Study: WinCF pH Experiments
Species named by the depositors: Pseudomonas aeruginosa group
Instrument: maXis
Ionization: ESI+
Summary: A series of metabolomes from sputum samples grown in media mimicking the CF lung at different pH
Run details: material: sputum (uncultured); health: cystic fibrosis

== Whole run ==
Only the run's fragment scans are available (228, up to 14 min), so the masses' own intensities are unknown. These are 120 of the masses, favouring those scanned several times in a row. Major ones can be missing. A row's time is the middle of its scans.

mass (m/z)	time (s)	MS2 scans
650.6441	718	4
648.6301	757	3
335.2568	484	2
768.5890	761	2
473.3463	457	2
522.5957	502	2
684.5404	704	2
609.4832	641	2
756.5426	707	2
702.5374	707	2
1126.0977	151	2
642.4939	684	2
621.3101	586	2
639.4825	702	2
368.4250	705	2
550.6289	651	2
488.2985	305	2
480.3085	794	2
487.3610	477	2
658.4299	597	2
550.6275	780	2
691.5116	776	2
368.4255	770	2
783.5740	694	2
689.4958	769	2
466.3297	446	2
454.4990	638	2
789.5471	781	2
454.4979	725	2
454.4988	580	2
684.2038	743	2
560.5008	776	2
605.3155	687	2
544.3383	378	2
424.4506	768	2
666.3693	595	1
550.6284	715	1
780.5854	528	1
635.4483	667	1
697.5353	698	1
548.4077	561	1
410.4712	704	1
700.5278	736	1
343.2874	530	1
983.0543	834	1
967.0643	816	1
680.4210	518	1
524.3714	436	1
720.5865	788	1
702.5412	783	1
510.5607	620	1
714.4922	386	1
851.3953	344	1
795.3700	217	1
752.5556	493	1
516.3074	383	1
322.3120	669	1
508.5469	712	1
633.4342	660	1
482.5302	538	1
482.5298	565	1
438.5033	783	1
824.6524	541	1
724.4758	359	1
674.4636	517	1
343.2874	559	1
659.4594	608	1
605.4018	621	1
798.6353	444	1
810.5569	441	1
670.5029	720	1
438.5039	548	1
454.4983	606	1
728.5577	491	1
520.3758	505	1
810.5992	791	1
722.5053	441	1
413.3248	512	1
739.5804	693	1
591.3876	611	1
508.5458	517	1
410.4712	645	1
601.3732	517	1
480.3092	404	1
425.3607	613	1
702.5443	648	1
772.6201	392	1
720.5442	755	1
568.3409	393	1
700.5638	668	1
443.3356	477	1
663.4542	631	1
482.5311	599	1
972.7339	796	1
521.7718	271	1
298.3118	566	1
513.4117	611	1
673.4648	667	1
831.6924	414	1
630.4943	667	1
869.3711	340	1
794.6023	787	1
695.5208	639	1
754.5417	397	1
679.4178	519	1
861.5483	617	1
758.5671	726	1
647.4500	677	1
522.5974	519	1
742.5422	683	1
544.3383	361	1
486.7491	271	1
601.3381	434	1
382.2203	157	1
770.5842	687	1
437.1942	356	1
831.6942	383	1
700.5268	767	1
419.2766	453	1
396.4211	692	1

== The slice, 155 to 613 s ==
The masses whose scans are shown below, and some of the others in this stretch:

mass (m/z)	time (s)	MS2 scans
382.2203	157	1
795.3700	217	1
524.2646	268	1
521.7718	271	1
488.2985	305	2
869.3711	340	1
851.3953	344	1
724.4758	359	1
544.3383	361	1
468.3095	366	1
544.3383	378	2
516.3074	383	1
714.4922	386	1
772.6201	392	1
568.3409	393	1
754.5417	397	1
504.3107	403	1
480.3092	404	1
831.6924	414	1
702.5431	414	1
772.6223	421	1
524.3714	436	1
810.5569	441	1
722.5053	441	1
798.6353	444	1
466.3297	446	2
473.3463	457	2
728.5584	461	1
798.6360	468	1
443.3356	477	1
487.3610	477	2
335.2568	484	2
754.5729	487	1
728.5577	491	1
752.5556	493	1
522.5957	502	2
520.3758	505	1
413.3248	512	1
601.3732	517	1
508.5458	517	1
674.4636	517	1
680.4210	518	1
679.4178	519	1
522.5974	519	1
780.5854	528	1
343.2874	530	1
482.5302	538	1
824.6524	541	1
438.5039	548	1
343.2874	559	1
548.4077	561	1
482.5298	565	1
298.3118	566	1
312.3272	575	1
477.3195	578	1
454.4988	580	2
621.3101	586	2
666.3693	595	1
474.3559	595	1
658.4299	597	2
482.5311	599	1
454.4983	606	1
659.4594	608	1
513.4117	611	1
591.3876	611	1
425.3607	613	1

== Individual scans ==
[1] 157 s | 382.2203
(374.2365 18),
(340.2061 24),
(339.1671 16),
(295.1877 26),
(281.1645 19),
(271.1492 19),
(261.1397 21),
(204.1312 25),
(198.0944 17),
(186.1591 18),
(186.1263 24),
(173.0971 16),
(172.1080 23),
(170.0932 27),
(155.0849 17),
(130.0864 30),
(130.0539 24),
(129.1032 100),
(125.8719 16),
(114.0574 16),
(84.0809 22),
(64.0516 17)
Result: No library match. No formula scored well. Fragments with one fitting formula: 155.0849 C12H11+, 84.0809 C5H10N+. Commonly read as 84.0809 (lysine or pipecolate immonium), though other structures fit.

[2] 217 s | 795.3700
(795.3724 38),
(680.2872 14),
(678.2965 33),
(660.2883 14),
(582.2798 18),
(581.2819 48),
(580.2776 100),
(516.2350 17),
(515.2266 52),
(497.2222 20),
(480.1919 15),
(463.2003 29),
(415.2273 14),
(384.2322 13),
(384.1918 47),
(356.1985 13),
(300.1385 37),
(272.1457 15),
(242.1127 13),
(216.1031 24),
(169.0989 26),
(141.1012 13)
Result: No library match. No formula scored well.

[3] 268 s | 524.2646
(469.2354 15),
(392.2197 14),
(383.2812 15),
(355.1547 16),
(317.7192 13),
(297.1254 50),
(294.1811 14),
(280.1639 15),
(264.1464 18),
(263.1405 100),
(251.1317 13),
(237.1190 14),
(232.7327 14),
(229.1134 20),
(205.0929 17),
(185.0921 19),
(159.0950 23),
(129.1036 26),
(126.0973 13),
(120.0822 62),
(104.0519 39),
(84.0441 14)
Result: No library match. No formula scored well. Neutral losses: C5H8O4 to 392.2197. Fragments with one fitting formula: 84.0441 C4H6NO+.

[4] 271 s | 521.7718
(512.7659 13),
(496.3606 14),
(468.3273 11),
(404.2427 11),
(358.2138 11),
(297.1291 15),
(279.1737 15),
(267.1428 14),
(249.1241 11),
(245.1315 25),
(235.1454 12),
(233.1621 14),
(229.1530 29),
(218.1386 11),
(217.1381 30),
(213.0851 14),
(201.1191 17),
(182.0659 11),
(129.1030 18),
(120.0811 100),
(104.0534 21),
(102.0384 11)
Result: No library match. No formula scored well. Fragments with one fitting formula: 129.1030 C6H13N2O+, 120.0811 C8H10N+. Commonly read as 120.0811 (phenylalanine immonium), though other structures fit.

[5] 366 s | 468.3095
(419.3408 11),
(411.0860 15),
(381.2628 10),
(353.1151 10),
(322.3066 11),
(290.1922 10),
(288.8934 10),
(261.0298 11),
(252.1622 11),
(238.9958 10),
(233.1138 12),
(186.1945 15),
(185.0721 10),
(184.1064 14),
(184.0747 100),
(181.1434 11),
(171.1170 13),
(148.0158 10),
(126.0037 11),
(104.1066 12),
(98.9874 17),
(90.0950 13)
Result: LPC 14:0, C22H46NO7P, [M+H]+; lysophosphatidylcholine by its class-specific fragments.
Peak formulas, by exact mass:
- 104.1066 C5H14NO+
- 148.0158 C4H7NO3P+
- 171.1170 C13H15+
- 184.0747 C12H10NO+

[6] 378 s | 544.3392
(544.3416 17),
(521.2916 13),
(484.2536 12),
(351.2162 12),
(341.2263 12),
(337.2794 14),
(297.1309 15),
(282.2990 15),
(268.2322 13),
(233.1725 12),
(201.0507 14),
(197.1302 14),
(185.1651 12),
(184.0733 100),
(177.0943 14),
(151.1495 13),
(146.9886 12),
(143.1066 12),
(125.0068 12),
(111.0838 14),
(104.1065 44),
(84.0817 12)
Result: [M+H]+ of LPC 20:4, C28H50NO7P (rule-based lipid annotation).
Peak formulas, by exact mass:
- 84.0817 C5H10N+
- 104.1065 C5H14NO+
- 143.1066 C8H15O2+
- 184.0733 C5H15NO4P+
- 197.1302 C8H22O3P+
- 201.0507 C5H14O6P+

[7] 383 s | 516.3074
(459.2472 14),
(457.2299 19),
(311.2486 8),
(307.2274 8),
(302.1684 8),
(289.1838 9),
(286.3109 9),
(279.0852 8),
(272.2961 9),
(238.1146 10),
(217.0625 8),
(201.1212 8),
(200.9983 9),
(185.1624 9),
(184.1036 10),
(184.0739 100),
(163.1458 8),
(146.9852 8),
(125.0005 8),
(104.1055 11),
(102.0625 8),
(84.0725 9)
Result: Best ion formula, uncertain: C26H47NO7P+. (p = 0.57).
Peak formulas, by exact mass:
- 125.0005 C2H6O4P+
- 184.0739 C5H15NO4P+
- 217.0625 C9H14O4P+
- 272.2961 C17H38NO+
- 286.3109 C18H40NO+
- 307.2274 C19H31O3+
- 459.2472 C23H40O7P+ loss of C3H7N

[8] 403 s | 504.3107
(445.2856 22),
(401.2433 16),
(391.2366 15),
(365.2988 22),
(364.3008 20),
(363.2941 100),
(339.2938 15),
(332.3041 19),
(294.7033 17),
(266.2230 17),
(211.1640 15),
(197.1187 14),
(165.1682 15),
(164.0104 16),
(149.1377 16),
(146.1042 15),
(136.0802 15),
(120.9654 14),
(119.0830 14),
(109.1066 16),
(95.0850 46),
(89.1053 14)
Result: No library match. No formula scored well. Fragments with one fitting formula: 95.0850 C7H11+.

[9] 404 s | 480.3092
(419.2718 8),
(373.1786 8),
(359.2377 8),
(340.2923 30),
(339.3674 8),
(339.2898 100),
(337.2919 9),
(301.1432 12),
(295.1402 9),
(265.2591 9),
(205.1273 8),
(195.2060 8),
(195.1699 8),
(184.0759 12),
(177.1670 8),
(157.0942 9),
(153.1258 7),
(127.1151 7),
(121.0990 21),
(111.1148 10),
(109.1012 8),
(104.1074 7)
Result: The ion is C23H47NO7P+. (p = 0.94). Class: Glycerophospholipids.
Peak formulas, by exact mass:
- 104.1074 C5H14NO+
- 109.1012 C8H13+
- 184.0759 C12H10NO+
- 339.2898 C21H39O3+

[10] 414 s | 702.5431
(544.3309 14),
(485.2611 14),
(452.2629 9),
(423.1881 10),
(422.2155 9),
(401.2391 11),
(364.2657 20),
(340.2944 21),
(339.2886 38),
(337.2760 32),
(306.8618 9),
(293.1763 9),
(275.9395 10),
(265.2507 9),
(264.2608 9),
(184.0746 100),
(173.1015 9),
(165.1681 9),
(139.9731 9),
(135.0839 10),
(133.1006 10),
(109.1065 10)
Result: Best ion formula, uncertain: C39H77NO7P+. (p = 0.57). Class: Glycerophospholipids.
Peak formulas, by exact mass:
- 133.1006 C10H13+
- 139.9731 CH3NO5P+
- 265.2507 C18H33O+
- 337.2760 C24H35N+•
- 339.2886 C21H39O3+

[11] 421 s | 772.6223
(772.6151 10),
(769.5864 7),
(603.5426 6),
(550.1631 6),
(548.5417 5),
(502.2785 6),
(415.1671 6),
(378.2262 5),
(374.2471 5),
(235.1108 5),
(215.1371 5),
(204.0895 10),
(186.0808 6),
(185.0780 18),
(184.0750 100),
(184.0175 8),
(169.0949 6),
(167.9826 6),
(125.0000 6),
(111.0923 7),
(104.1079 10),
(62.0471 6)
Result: Ion C44H87NO7P+, likely [M+H]+ of C44H86NO7P; structure open. (p = 0.83). Class: Glycerophospholipids.
Peak formulas, by exact mass:
- 104.1079 C5H14NO+
- 125.0000 C2H6O4P+
- 184.0750 C12H10NO+
- 235.1108 C17H15O+
- 548.5417 C36H70NO2+
- 772.6151 C44H87NO7P+ (precursor)

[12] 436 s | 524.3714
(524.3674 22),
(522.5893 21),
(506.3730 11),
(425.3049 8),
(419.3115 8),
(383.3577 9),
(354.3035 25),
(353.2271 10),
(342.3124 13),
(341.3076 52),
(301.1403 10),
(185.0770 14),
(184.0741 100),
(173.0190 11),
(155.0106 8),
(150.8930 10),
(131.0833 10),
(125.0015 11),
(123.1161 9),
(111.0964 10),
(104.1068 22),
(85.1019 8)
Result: The ion is C26H55NO7P+. (p = 0.96).
Peak formulas, by exact mass:
- 85.1019 C6H13+
- 104.1068 C5H14NO+
- 123.1161 C9H15+
- 155.0106 C3H8O5P+
- 184.0741 C5H15NO4P+
- 301.1403 C11H26O7P+
- 341.3076 C24H39N+•
- 524.3674 C26H55NO7P+ (precursor)

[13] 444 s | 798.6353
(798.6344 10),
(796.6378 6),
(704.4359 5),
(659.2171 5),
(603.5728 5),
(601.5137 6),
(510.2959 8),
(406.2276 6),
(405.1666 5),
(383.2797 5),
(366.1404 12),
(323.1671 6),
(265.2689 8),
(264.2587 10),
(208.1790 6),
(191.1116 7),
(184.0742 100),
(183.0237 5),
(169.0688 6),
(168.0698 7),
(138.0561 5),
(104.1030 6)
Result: Lipid: PC O-38:3 (C46H88NO7P, [M+H]+). Only the total of carbons and double bonds is known.
Peak formulas, by exact mass:
- 184.0742 C5H15NO4P+
- 798.6344 C46H89NO7P+ (precursor)

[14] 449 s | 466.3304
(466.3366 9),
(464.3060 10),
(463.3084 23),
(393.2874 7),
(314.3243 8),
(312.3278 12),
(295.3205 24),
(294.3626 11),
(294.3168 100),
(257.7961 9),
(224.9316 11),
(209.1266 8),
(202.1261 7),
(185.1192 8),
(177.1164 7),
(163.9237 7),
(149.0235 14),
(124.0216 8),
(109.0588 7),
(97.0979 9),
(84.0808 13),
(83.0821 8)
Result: The ion is C23H49NO6P+. (p = 0.92). Class: Glycerophospholipids.
Peak formulas, by exact mass:
- 84.0808 C5H10N+
- 149.0235 C8H5O3+
- 294.3168 C20H40N+
- 312.3278 C20H42NO+

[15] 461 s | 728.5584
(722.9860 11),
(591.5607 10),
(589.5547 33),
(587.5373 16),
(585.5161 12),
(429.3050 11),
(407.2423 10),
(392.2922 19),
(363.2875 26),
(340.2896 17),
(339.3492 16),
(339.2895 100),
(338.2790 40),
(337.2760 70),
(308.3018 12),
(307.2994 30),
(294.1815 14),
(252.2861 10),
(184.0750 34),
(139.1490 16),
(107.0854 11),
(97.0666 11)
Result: The ion is C41H79NO7P+. (p = 0.98). Class: Glycerophospholipids.
Peak formulas, by exact mass:
- 107.0854 C8H11+
- 139.1490 C10H19+
- 184.0750 C12H10NO+
- 294.1815 C13H29NO4P+
- 307.2994 C21H39O+
- 337.2760 C24H35N+•
- 339.2895 C21H39O3+
- 363.2875 C23H39O3+
- 587.5373 C39H71O3+
- 589.5547 C39H73O3+

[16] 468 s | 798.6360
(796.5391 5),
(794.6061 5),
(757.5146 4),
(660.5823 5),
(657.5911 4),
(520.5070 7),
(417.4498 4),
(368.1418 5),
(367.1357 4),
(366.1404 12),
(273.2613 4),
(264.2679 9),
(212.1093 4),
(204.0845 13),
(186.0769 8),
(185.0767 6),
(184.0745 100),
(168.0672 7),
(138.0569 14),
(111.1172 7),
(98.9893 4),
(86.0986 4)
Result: Lipid: PC O-38:3 (C46H88NO7P, [M+H]+).
Peak formulas, by exact mass:
- 111.1172 C8H15+
- 264.2679 C18H34N+
- 520.5070 C34H66NO2+
- 657.5911 C40H82O4P+

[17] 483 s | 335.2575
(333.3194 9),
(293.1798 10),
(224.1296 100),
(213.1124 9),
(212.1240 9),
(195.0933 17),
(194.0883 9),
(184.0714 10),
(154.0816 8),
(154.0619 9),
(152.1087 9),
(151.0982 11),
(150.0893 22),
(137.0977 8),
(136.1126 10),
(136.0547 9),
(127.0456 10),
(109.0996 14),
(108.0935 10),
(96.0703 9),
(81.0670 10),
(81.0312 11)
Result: Best ion formula, uncertain: C21H35O3+. Much of the strong signal is not assigned to this ion.

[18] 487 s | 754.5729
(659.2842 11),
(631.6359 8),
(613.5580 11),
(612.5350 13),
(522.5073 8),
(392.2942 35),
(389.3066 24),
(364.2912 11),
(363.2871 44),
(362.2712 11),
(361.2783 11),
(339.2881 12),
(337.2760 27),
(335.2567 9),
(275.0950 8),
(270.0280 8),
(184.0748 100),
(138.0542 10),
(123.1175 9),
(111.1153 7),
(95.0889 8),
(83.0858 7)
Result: Best ion formula, uncertain: C43H81NO7P+. (p = 0.57). Class: Glycerophospholipids.
Peak formulas, by exact mass:
- 83.0858 C6H11+
- 123.1175 C9H15+
- 138.0542 C7H8NO2+
- 184.0748 C12H10NO+
- 335.2567 C21H35O3+
- 337.2760 C24H35N+•
- 339.2881 C21H39O3+
- 361.2783 C26H35N+•
- 363.2871 C23H39O3+
- 612.5350 C40H70NO3+
- 613.5580 C41H73O3+

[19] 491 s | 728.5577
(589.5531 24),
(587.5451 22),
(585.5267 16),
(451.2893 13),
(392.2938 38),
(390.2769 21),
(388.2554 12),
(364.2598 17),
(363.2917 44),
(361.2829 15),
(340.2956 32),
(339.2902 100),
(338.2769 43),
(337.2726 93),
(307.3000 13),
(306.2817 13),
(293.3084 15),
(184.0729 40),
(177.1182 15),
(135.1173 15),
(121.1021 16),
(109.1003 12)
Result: The ion is C41H79NO7P+. (p = 0.98). Class: Glycerophospholipids.
Peak formulas, by exact mass:
- 109.1003 C8H13+
- 121.1021 C9H13+
- 135.1173 C10H15+
- 184.0729 C5H15NO4P+
- 307.3000 C21H39O+
- 337.2726 C21H37O3+
- 339.2902 C21H39O3+
- 363.2917 C26H37N+•
- 364.2598 C18H39NO4P+
- 585.5267 C39H69O3+
- 589.5531 C39H73O3+

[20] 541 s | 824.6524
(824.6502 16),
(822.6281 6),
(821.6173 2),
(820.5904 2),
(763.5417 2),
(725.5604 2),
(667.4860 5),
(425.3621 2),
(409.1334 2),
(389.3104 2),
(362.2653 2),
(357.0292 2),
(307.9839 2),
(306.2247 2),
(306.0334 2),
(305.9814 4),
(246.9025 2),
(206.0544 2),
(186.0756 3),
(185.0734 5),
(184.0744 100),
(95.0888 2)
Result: Level 3: PC O-40:4 | C48H90NO7P | [M+H]+.

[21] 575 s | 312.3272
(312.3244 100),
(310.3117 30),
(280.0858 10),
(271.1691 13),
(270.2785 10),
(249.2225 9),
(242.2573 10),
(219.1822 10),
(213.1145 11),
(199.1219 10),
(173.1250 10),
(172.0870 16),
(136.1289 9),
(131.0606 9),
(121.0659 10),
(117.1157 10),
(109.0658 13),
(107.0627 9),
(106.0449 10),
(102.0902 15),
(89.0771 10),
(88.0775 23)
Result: Best ion formula, uncertain: C20H42NO+. This spectrum alone may not be enough to confirm it.

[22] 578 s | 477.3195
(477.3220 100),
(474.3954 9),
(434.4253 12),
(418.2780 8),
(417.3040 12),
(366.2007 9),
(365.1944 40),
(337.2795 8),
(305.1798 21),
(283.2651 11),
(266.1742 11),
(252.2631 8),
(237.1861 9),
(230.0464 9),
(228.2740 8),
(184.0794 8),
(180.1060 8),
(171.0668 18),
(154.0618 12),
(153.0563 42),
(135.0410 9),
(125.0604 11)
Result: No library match. No formula scored well. Fragments with one fitting formula: 125.0604 C7H9O2+.

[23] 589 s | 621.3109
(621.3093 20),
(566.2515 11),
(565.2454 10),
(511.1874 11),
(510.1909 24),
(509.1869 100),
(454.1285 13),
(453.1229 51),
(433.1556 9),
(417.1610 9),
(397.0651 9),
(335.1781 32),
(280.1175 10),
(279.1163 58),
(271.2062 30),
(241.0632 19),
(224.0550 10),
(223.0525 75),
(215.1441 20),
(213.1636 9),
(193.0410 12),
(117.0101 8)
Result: Ion C33H51O7P2+, likely [M+H]+ of C33H50O7P2; structure open. (p = 0.92).
Peak formulas, by exact mass:
- 213.1636 C16H21+
- 215.1441 C15H19O+
- 271.2062 C19H27O+
- 279.1163 C22H15+
- 417.1610 C19H31O6P2+
- 433.1556 C19H31O7P2+
- 453.1229 C21H27O7P2+
- 509.1869 C25H35O7P2+
- 565.2454 C29H43O7P2+ loss of C4H8
- 566.2515 C29H44O7P2+•
- 621.3093 C33H51O7P2+ (precursor)

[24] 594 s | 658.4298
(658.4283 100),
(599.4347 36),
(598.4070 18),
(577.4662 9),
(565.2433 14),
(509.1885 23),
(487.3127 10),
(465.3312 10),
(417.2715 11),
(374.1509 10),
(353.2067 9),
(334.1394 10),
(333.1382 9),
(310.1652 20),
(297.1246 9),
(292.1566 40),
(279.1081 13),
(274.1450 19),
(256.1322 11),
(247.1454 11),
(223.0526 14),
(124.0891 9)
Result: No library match. No formula scored well. Neutral losses: C2H4O2 to 598.4070.

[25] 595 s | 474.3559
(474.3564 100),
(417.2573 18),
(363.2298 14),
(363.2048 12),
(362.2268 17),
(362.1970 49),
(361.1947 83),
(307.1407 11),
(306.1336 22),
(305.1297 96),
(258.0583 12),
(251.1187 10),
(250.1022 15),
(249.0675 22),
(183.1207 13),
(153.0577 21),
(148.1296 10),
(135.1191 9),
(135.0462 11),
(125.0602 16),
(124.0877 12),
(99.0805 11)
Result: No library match. No formula scored well. Fragments with one fitting formula: 125.0602 C7H9O2+.

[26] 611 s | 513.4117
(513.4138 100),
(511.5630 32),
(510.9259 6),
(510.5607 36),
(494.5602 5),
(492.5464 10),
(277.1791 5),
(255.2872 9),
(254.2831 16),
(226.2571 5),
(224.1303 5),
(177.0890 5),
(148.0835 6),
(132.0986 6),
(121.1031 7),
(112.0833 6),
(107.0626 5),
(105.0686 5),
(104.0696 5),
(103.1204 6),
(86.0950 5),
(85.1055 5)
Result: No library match. No formula scored well. Fragments with one fitting formula: 104.0696 C4H10NO2+.

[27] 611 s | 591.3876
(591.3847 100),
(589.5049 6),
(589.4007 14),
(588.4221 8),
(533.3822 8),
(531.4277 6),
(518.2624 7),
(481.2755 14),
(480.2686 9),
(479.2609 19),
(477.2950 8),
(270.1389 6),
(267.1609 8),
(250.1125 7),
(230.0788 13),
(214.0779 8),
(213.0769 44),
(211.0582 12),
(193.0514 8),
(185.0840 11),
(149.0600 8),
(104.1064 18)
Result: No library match. No formula scored well. Fragments with one fitting formula: 104.1064 C5H14NO+. Commonly read as 104.1064 (choline), though other structures fit.

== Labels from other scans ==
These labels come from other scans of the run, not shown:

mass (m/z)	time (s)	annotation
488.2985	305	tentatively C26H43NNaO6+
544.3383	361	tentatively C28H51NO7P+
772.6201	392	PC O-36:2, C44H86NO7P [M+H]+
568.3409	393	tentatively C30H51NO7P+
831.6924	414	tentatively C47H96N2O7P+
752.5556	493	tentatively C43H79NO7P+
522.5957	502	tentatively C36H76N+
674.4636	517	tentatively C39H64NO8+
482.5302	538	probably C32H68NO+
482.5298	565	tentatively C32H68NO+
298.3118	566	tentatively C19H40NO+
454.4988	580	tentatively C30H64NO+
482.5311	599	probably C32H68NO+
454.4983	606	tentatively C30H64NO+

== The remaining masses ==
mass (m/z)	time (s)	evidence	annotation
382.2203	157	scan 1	unassigned
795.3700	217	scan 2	unassigned
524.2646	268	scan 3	unassigned
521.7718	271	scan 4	unassigned
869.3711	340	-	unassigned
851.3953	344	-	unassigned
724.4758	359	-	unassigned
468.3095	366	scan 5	LPC 14:0, C22H46NO7P [M+H]+
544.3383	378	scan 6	LPC 20:4, C28H50NO7P [M+H]+
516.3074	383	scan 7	tentatively C26H47NO7P+
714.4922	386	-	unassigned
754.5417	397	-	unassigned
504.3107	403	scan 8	unassigned
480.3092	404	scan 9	C23H47NO7P+
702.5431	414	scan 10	tentatively C39H77NO7P+
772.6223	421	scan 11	probably C44H86NO7P [M+H]+
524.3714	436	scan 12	C26H55NO7P+
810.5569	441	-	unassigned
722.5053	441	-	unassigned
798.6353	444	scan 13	PC O-38:3, C46H88NO7P [M+H]+
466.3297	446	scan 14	C23H49NO6P+
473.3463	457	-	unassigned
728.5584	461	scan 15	C41H79NO7P+
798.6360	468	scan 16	PC O-38:3, C46H88NO7P [M+H]+
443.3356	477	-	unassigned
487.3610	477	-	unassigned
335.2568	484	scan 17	tentatively C21H35O3+ (the spectrum may be mixed)
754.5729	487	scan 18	tentatively C43H81NO7P+
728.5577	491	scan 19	C41H79NO7P+
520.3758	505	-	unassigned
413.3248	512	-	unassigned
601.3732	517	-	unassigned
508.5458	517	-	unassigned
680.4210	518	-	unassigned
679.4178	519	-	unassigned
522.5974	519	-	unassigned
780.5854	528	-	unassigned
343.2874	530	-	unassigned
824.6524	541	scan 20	PC O-40:4, C48H90NO7P [M+H]+
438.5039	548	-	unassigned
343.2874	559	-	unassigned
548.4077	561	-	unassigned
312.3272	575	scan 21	tentatively C20H42NO+
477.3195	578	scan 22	unassigned
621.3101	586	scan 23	probably C33H50O7P2 [M+H]+
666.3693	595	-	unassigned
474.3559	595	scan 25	unassigned
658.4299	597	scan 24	unassigned
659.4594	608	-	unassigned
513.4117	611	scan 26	unassigned
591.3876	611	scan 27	unassigned
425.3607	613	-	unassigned